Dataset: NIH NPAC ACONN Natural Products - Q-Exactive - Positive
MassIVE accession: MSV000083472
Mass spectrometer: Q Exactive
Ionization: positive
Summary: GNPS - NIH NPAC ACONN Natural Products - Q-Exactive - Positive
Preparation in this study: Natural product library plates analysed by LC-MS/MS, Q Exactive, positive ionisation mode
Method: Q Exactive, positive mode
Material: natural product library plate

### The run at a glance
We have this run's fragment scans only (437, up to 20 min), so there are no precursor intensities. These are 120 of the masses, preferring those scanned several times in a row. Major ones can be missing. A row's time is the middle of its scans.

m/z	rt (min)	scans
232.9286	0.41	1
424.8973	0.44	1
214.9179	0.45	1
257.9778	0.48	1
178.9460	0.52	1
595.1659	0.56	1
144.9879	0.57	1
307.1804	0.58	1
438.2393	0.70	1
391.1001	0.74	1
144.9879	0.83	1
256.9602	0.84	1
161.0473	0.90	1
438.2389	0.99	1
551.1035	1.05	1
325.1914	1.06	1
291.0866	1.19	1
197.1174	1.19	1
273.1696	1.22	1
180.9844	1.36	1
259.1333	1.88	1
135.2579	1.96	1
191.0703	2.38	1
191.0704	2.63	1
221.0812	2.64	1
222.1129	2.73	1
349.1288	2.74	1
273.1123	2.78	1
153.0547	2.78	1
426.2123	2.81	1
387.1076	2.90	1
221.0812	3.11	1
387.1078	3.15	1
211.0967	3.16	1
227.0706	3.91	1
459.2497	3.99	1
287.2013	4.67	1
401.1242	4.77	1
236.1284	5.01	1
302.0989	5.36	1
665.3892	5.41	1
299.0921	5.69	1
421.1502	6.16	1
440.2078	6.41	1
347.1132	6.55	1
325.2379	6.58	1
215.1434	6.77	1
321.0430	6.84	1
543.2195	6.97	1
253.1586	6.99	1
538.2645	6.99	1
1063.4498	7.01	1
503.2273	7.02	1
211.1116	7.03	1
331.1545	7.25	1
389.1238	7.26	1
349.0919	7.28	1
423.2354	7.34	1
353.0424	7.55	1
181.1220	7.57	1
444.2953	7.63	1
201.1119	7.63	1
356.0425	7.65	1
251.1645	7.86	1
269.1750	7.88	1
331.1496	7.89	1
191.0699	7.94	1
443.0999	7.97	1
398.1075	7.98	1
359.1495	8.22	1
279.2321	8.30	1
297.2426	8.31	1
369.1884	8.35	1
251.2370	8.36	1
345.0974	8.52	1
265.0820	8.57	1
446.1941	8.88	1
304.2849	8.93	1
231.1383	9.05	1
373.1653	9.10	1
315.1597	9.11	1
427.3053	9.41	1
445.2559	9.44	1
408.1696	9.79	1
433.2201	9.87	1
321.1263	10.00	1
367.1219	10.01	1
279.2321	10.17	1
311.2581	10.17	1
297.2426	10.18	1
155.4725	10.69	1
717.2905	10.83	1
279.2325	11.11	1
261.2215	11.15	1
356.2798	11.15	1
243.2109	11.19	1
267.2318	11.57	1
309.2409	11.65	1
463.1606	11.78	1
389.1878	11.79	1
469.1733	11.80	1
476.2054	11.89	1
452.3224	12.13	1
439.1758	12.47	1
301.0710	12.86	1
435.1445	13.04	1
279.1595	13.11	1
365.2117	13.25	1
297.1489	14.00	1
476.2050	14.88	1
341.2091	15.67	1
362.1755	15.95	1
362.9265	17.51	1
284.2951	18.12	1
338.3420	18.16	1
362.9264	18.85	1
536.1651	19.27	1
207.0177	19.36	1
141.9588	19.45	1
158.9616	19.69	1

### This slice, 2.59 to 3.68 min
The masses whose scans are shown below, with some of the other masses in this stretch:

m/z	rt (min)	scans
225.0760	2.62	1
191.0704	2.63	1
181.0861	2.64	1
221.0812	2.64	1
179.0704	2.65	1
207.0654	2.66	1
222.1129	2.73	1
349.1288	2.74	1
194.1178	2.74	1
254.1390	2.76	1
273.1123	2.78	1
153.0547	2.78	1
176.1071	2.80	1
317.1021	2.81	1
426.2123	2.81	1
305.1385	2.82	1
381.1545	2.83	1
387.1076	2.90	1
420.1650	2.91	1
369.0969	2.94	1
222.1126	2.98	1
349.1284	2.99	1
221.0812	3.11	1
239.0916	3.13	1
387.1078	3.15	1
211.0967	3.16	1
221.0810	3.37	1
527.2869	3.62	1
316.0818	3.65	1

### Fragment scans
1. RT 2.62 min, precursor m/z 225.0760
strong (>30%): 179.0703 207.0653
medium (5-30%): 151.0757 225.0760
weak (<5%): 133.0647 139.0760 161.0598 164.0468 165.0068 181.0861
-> C11H13O5+; most likely C11H12O5 as [M+H]+. No structure assigned. Estimated probability 0.87.
Peak assignments: 133.0647 C9H9O+; 151.0757 C9H11O2+; 179.0703 C10H11O3+; 181.0861 C10H13O3+; 207.0653 C11H11O4+; 225.0760 precursor

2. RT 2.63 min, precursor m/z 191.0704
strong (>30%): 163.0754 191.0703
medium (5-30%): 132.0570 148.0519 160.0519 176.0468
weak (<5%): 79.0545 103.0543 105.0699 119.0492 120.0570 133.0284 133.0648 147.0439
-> Level 2: 3,4-Dimethoxycinnamic acid | C11H12O4 | [M+H-H2O]+ | COc1ccc(C=CC(=O)O)cc1OC. Compound class: Phenylpropanoids and polyketides / Cinnamic acids and derivatives.
Peak assignments: 79.0545 C6H7+; 103.0543 C8H7+; 105.0699 C8H9+; 119.0492 C8H7O+; 133.0284 C8H5O2+; 133.0648 C9H9O+; 147.0439 C9H7O2+ coumaroyl acylium; 148.0519 C9H8O2+•; 160.0519 C10H8O2+•; 163.0754 C10H11O2+; 176.0468 C10H8O3+•; 191.0703 precursor

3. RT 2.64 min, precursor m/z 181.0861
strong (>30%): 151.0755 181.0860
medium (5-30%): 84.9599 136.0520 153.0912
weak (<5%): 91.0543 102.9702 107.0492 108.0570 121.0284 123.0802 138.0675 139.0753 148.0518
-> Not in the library, but it fragments like (3,5-dimethoxyphenyl)methan-1-ol (COc1cc(CO)cc(OC)c1) offset by +12.0000 = +C. Likely C10H12O3, observed as [M+H]+. The formula is firmer than the structure.
Peak assignments: 91.0543 C7H7+; 107.0492 C7H7O+; 123.0802 C8H11O+; 136.0520 C8H8O2+•; 139.0753 C8H11O2+; 151.0755 C9H11O2+; 181.0860 precursor

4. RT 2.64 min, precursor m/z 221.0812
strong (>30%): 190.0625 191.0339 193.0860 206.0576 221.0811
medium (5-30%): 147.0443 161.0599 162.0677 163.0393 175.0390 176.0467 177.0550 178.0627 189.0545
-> C12H14O5, seen as [M+H-H2O]+. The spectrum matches 3,4,5-Trimethoxycinnamic acid, COc1cc(C=CC(=O)O)cc(OC)c1OC (MSI level 2). Class: Phenylpropanoids and polyketides > Cinnamic acids and derivatives.
Peak assignments: 147.0443 C9H7O2+ coumaroyl acylium; 161.0599 C10H9O2+; 162.0677 C10H10O2+•; 163.0393 C9H7O3+ caffeoyl acylium; 175.0390 C10H7O3+; 177.0550 C10H9O3+ feruloyl acylium; 178.0627 C10H10O3+•; 189.0545 C11H9O3+; 190.0625 C11H10O3+•; 191.0339 C10H7O4+; 193.0860 C11H13O3+; 206.0576 C11H10O4+•; 221.0811 precursor

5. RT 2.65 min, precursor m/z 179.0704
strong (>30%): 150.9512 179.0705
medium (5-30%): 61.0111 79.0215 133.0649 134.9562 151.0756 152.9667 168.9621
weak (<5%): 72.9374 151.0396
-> Composition C10H11O3+; not identified further. This scan alone may not settle the call.

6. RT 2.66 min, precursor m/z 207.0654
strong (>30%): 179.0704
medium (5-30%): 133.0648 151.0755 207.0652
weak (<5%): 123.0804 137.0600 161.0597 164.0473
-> Appears at about the same time as scan 1, and together they fit one molecule, C11H12O5, as [M+H]+ there and [M+H-H2O]+ here. That would make the ion C11H11O4+.
Peak assignments: 133.0648 C9H9O+; 151.0755 C9H11O2+; 161.0597 C10H9O2+; 179.0704 C10H11O3+; 207.0652 precursor

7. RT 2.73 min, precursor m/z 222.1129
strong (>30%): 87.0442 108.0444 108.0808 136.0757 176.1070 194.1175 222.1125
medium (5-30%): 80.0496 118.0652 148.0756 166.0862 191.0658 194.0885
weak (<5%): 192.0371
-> Composition C12H16NO3+; not identified further. Estimated probability 0.99.
Peak assignments: 80.0496 C5H6N+; 87.0442 C4H7O2+; 108.0444 C6H6NO+; 108.0808 C7H10N+; 118.0652 C8H8N+; 136.0757 C8H10NO+; 148.0756 C9H10NO+; 166.0862 C9H12NO2+; 176.1070 C11H14NO+; 194.1175 C11H16NO2+; 222.1125 precursor

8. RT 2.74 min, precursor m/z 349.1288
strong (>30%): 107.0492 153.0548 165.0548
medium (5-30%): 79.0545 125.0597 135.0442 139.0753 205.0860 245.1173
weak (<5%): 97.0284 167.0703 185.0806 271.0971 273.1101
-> C18H21O7+; most likely C18H20O7 as [M+H]+. No structure assigned. Estimated probability 0.97.
Peak assignments: 79.0545 C6H7+; 107.0492 C7H7O+; 125.0597 C7H9O2+; 135.0442 C8H7O2+; 139.0753 C8H11O2+; 153.0548 C8H9O3+; 165.0548 C9H9O3+; 205.0860 C12H13O3+; 245.1173 C15H17O3+
Possible structures (probability): COC1(C)C(O)C(=O)C(C)=C2Oc3c(C)c(O)cc(C)c3C(=O)OC21 as [M+H]+: 6%; Roseopurpurin A, COC1(C)C(O)C(O)=C(C)C(=O)C1Oc1c(C)c(O)cc(C)c1C(=O)O as [M+H-H2O]+: 5%; Roseopurpurin C, COC1(C)C(O)C(=O)C(C)=C2OC(=O)c3c(C)cc(O)c(C)c3OC21 as [M+H]+: 5%; other: 84%

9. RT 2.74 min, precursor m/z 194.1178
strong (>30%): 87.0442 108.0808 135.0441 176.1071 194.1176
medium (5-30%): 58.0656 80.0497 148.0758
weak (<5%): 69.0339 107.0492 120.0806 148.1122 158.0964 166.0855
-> Composition C11H16NO2+; not identified further. Estimated probability 0.99.
Peak assignments: 58.0656 C3H8N+; 80.0497 C5H6N+; 87.0442 C4H7O2+; 108.0808 C7H10N+; 135.0441 C8H7O2+; 148.0758 C9H10NO+; 148.1122 C10H14N+; 158.0964 C11H12N+; 166.0855 C9H12NO2+; 176.1071 C11H14NO+; 194.1176 precursor

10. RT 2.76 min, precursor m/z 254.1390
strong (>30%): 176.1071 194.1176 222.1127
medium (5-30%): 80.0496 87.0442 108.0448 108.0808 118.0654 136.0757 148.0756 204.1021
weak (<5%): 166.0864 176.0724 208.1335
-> C13H20NO4+; most likely C13H19NO4 as [M+H]+. No structure assigned. Estimated probability 0.97.
Peak assignments: 80.0496 C5H6N+; 87.0442 C4H7O2+; 108.0448 C6H6NO+; 108.0808 C7H10N+; 118.0654 C8H8N+; 136.0757 C8H10NO+; 148.0756 C9H10NO+; 166.0864 C9H12NO2+; 176.1071 C11H14NO+; 194.1176 C11H16NO2+; 204.1021 C12H14NO2+; 222.1127 C12H16NO3+

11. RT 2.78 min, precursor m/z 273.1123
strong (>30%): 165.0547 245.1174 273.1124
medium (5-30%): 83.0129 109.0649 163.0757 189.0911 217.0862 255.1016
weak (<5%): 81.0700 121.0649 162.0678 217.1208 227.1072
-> Composition C16H17O4+; not identified further. Estimated probability 1.00.
Peak assignments: 83.0129 C4H3O2+; 109.0649 C7H9O+; 121.0649 C8H9O+; 163.0757 C10H11O2+; 165.0547 C9H9O3+; 189.0911 C12H13O2+; 217.0862 C13H13O3+; 227.1072 C15H15O2+; 245.1174 C15H17O3+; 255.1016 C16H15O3+; 273.1124 precursor

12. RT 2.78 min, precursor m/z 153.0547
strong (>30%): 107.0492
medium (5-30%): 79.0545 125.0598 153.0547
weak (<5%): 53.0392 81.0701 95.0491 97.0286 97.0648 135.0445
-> Composition C8H9O3+; not identified further. Estimated probability 1.00.
Peak assignments: 79.0545 C6H7+; 107.0492 C7H7O+; 125.0598 C7H9O2+; 153.0547 precursor

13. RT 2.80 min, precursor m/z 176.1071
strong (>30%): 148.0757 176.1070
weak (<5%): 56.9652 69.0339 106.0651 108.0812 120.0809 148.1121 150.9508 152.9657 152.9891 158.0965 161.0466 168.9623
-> Composition C11H14NO+; not identified further. Estimated probability 0.97.
Peak assignments: 69.0339 C4H5O+; 120.0809 C8H10N+; 148.0757 C9H10NO+; 148.1121 C10H14N+; 158.0965 C11H12N+; 176.1070 precursor

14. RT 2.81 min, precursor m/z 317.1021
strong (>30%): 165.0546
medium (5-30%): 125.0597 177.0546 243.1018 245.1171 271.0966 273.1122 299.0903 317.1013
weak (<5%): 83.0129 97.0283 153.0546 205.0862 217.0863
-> Composition C17H17O6+; not identified further. Estimated probability 0.99.
Peak assignments: 125.0597 C7H9O2+; 153.0546 C8H9O3+; 165.0546 C9H9O3+; 177.0546 C10H9O3+; 205.0862 C12H13O3+; 243.1018 C15H15O3+; 245.1171 C15H17O3+; 271.0966 C16H15O4+; 273.1122 C16H17O4+; 317.1013 precursor

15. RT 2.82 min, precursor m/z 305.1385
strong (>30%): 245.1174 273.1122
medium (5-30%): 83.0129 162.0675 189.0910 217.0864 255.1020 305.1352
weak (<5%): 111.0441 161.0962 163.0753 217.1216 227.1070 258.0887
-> Composition C17H21O5+; not identified further. Estimated probability 0.99.
Peak assignments: 83.0129 C4H3O2+; 163.0753 C10H11O2+; 189.0910 C12H13O2+; 217.0864 C13H13O3+; 245.1174 C15H17O3+; 255.1020 C16H15O3+; 273.1122 C16H17O4+; 305.1352 precursor

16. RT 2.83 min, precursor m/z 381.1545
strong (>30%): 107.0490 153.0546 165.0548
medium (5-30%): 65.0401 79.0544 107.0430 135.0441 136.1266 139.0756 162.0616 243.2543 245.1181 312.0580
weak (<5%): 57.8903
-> Level 3: C19H24O8 | [M+H]+ | methyl 4-(4,6-dihydroxy-5-methoxy-2,5-dimethyl-3-oxocyclohexen-1-yl)oxy-2-hydroxy-3,6-dimethylbenzoate or isomer | COC(=O)c1c(C)cc(OC2=C(C)C(=O)C(O)C(C)(OC)C2O)c(C)c1O Ambiguous: methyl 2-(4,5-dihydroxy-6-methoxy-3,6-dimethyl-2-oxocyclohex-3-en-1-yl)oxy-4-hydroxy-3,6-dimethylbenzoate (COC(=O)c1c(C)cc(O)c(C)c1OC1C(=O)C(C)=C(O)C(O)C1(C)OC) fits too. (Benzenoids > Benzene and substituted derivatives).
Peak assignments: 107.0490 C7H7O+; 135.0441 C8H7O2+; 139.0756 C8H11O2+; 153.0546 C8H9O3+; 165.0548 C9H9O3+; 245.1181 C15H17O3+

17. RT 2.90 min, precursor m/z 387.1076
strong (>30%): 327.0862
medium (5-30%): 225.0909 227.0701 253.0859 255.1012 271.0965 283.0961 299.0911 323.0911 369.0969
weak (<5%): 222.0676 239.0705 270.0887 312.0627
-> [M+H]+ of 2-[3-[3-hydroxy-4-(4-hydroxyphenyl)-2,5-dimethoxyphenyl]-5-oxo-2H-furan-2-yl]acetic acid (C20H18O8); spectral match. COc1cc(C2=CC(=O)OC2CC(=O)O)c(OC)c(O)c1-c1ccc(O)cc1. Belongs to Benzenoids / Benzene and substituted derivatives.
Peak assignments: 225.0909 C15H13O2+; 227.0701 C14H11O3+; 239.0705 C15H11O3+; 253.0859 C16H13O3+; 255.1012 C16H15O3+; 271.0965 C16H15O4+; 283.0961 C17H15O4+; 299.0911 C17H15O5+; 323.0911 C19H15O5+; 327.0862 C18H15O6+; 369.0969 C20H17O7+

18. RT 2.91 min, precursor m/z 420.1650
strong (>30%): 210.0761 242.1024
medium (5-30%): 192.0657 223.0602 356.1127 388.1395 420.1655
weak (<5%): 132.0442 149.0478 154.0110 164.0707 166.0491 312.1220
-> C21H26NO8+; most likely C21H25NO8 as [M+H]+. No structure assigned. Estimated probability 0.95.
Peak assignments: 132.0442 C8H6NO+; 192.0657 C10H10NO3+; 210.0761 C10H12NO4+; 223.0602 C11H11O5+; 242.1024 C11H16NO5+; 356.1127 C19H18NO6+; 388.1395 C20H22NO7+; 420.1655 precursor
Possible structures for C21H25NO8 [M+H]+ (probability): COC(=O)C1=C(C)N=C(C)C(C(=O)OC)C1c1cc(C(=O)OC)c(OC)cc1OC: 11%; other: 89%

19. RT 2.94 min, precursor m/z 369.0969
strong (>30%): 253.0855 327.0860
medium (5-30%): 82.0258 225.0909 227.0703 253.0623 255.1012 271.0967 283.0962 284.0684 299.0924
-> Appears at about the same time as scan 17, and the two masses fit one molecule, C20H18O8, as [M+H]+ there and [M+H-H2O]+ here. That would make the ion C20H17O7+.
Peak assignments: 225.0909 C15H13O2+; 227.0703 C14H11O3+; 253.0855 C16H13O3+; 255.1012 C16H15O3+; 271.0967 C16H15O4+; 283.0962 C17H15O4+; 299.0924 C17H15O5+; 327.0860 C18H15O6+

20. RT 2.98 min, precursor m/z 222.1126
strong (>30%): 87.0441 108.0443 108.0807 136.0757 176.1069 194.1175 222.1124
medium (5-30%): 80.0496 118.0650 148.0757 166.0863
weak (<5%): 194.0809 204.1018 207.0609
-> Composition C12H16NO3+; not identified further. Estimated probability 0.99.
Peak assignments: 80.0496 C5H6N+; 87.0441 C4H7O2+; 108.0443 C6H6NO+; 108.0807 C7H10N+; 118.0650 C8H8N+; 136.0757 C8H10NO+; 148.0757 C9H10NO+; 166.0863 C9H12NO2+; 176.1069 C11H14NO+; 194.0809 C10H12NO3+; 194.1175 C11H16NO2+; 204.1018 C12H14NO2+; 222.1124 precursor

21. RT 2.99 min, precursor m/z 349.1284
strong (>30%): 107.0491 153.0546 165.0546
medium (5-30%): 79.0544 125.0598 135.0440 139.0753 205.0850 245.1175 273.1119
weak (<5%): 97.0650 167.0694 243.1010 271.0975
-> Composition C18H21O7+; not identified further. Estimated probability 1.00.
Peak assignments: 79.0544 C6H7+; 107.0491 C7H7O+; 125.0598 C7H9O2+; 135.0440 C8H7O2+; 139.0753 C8H11O2+; 153.0546 C8H9O3+; 165.0546 C9H9O3+; 167.0694 C9H11O3+; 205.0850 C12H13O3+; 243.1010 C15H15O3+; 245.1175 C15H17O3+; 273.1119 C16H17O4+

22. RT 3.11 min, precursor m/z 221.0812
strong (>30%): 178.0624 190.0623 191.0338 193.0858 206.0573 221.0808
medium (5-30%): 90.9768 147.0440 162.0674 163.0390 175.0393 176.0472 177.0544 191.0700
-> Composition C12H13O4+; not identified further. Estimated probability 1.00. Class: Cinnamic acids and derivatives.
Peak assignments: 147.0440 C9H7O2+; 162.0674 C10H10O2+•; 163.0390 C9H7O3+; 175.0393 C10H7O3+; 177.0544 C10H9O3+; 178.0624 C10H10O3+•; 190.0623 C11H10O3+•; 191.0338 C10H7O4+; 191.0700 C11H11O3+; 193.0858 C11H13O3+; 206.0573 C11H10O4+•; 221.0808 precursor

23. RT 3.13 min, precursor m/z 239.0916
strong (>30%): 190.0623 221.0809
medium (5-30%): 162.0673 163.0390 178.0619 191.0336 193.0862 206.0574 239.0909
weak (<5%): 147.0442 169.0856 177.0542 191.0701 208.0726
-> Neutral formula C12H14O5 ([M+H]+); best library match 3,4,5-Trimethoxycinnamic acid, SMILES COc1cc(C=CC(=O)O)cc(OC)c1OC. (Phenylpropanoids and polyketides > Cinnamic acids and derivatives).
Peak assignments: 147.0442 C9H7O2+ coumaroyl acylium; 163.0390 C9H7O3+ caffeoyl acylium; 177.0542 C10H9O3+ feruloyl acylium; 178.0619 C10H10O3+•; 190.0623 C11H10O3+•; 191.0336 C10H7O4+; 193.0862 C11H13O3+; 206.0574 C11H10O4+•; 221.0809 C12H13O4+; 239.0909 precursor

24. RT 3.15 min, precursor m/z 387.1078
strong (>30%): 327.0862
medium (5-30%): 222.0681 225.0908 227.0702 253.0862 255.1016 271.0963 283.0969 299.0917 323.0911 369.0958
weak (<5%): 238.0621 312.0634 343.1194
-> Level 2: 2-[3-[3-hydroxy-4-(4-hydroxyphenyl)-2,5-dimethoxyphenyl]-5-oxo-2H-furan-2-yl]acetic acid | C20H18O8 | [M+H]+ | COc1cc(C2=CC(=O)OC2CC(=O)O)c(OC)c(O)c1-c1ccc(O)cc1. (Benzene and substituted derivatives).
Peak assignments: 225.0908 C15H13O2+; 227.0702 C14H11O3+; 253.0862 C16H13O3+; 255.1016 C16H15O3+; 271.0963 C16H15O4+; 283.0969 C17H15O4+; 299.0917 C17H15O5+; 323.0911 C19H15O5+; 327.0862 C18H15O6+; 369.0958 C20H17O7+

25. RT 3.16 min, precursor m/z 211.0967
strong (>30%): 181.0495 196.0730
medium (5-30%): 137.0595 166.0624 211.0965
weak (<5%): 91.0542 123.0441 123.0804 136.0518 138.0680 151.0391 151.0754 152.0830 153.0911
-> Composition C11H15O4+; not identified further. Estimated probability 1.00.
Peak assignments: 137.0595 C8H9O2+; 166.0624 C9H10O3+•; 181.0495 C9H9O4+; 196.0730 C10H12O4+•; 211.0965 precursor
Possible structures for C11H16O5 [M+H-H2O]+ (probability): (2,3,4,5-tetramethoxyphenyl)methanol, COc1cc(CO)c(OC)c(OC)c1OC: 21%; (2,3,4,6-tetramethoxyphenyl)methanol, COc1cc(OC)c(OC)c(OC)c1CO: 19%; (2,3,5,6-tetramethoxyphenyl)methanol, COc1cc(OC)c(OC)c(CO)c1OC: 9%; other: 51%

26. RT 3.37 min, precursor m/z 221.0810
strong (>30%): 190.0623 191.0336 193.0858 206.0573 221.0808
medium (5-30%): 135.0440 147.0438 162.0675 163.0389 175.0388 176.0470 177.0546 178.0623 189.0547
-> [M+H-H2O]+, C12H14O5, O(C)c1c(OC)cc(C=CC(=O)O)cc1OC, 3,4,5-Trimethoxycinnamic acid [level 2]. Compound class: Phenylpropanoids and polyketides / Cinnamic acids and derivatives.
Peak assignments: 135.0440 C8H7O2+; 147.0438 C9H7O2+ coumaroyl acylium; 162.0675 C10H10O2+•; 163.0389 C9H7O3+ caffeoyl acylium; 175.0388 C10H7O3+; 177.0546 C10H9O3+ feruloyl acylium; 178.0623 C10H10O3+•; 189.0547 C11H9O3+; 190.0623 C11H10O3+•; 191.0336 C10H7O4+; 193.0858 C11H13O3+; 206.0573 C11H10O4+•; 221.0808 precursor

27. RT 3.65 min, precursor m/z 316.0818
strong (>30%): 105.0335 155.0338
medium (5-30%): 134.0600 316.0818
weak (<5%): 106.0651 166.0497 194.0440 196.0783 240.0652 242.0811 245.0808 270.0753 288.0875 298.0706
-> C16H14NO6+; most likely C16H13NO6 as [M+H]+. No structure assigned. Estimated probability 0.94.
Peak assignments: 105.0335 C7H5O+; 134.0600 C8H8NO+; 155.0338 C7H7O4+; 316.0818 precursor

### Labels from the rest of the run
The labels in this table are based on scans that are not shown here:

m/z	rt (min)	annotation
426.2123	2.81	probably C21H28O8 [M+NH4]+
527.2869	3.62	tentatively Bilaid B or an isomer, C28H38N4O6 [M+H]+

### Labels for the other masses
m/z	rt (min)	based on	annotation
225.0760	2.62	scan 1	probably C11H12O5 [M+H]+
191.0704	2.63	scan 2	putatively 3,4-Dimethoxycinnamic acid, C11H12O4 [M+H-H2O]+
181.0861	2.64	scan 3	probably C10H12O3 [M+H]+
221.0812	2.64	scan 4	putatively 3,4,5-Trimethoxycinnamic acid, C12H14O5 [M+H-H2O]+
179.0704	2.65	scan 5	probably C10H11O3+
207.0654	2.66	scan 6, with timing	probably [M+H-H2O]+ of the molecule that gives 225.0760 (C11H12O5)
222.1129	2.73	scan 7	C12H16NO3+
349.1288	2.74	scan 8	probably C18H20O7 [M+H]+
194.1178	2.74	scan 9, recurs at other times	C11H16NO2+ (perhaps background, or a peak's tail)
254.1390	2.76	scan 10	probably C13H19NO4 [M+H]+
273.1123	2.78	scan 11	C16H17O4+
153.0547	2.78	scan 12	C8H9O3+
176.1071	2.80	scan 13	C11H14NO+
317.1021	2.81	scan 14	C17H17O6+
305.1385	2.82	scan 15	C17H21O5+
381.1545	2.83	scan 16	tentatively methyl 4-(4,6-dihydroxy-5-methoxy-2,5-dimethyl-3-oxocyclohexen-1-yl)oxy-2-hydroxy-3,6-dimethylbenzoate or an isomer, C19H24O8 [M+H]+
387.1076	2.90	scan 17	putatively 2-[3-[3-hydroxy-4-(4-hydroxyphenyl)-2,5-dimethoxyphenyl]-5-oxo-2H-furan-2-yl]acetic acid, C20H18O8 [M+H]+
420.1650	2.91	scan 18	probably C21H25NO8 [M+H]+
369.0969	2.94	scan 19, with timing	probably [M+H-H2O]+ of the molecule that gives 387.1076 (C20H18O8)
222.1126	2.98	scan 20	C12H16NO3+
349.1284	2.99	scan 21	C18H21O7+
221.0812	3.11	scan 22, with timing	probably [M+H-H2O]+ of the molecule that gives 239.0916 (putatively 3,4,5-Trimethoxycinnamic acid)
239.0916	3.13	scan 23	putatively 3,4,5-Trimethoxycinnamic acid, C12H14O5 [M+H]+
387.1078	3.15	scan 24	putatively 2-[3-[3-hydroxy-4-(4-hydroxyphenyl)-2,5-dimethoxyphenyl]-5-oxo-2H-furan-2-yl]acetic acid, C20H18O8 [M+H]+
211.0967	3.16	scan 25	C11H15O4+
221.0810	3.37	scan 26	putatively 3,4,5-Trimethoxycinnamic acid, C12H14O5 [M+H-H2O]+
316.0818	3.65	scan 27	probably C16H13NO6 [M+H]+

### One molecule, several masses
- At 2.62 min, 2 masses probably come from one molecule, C11H12O5: 225.0760 [M+H]+ and 207.0654 [M+H-H2O]+.
- At 2.90 min, 2 masses probably come from one molecule, putatively 2-[3-[3-hydroxy-4-(4-hydroxyphenyl)-2,5-dimethoxyphenyl]-5-oxo-2H-furan-2-yl]acetic acid (C20H18O8): 387.1076 [M+H]+ and 369.0969 [M+H-H2O]+.
- At 3.13 min, 2 masses probably come from one molecule, putatively 3,4,5-Trimethoxycinnamic acid (C12H14O5): 239.0916 [M+H]+ and 221.0812 [M+H-H2O]+.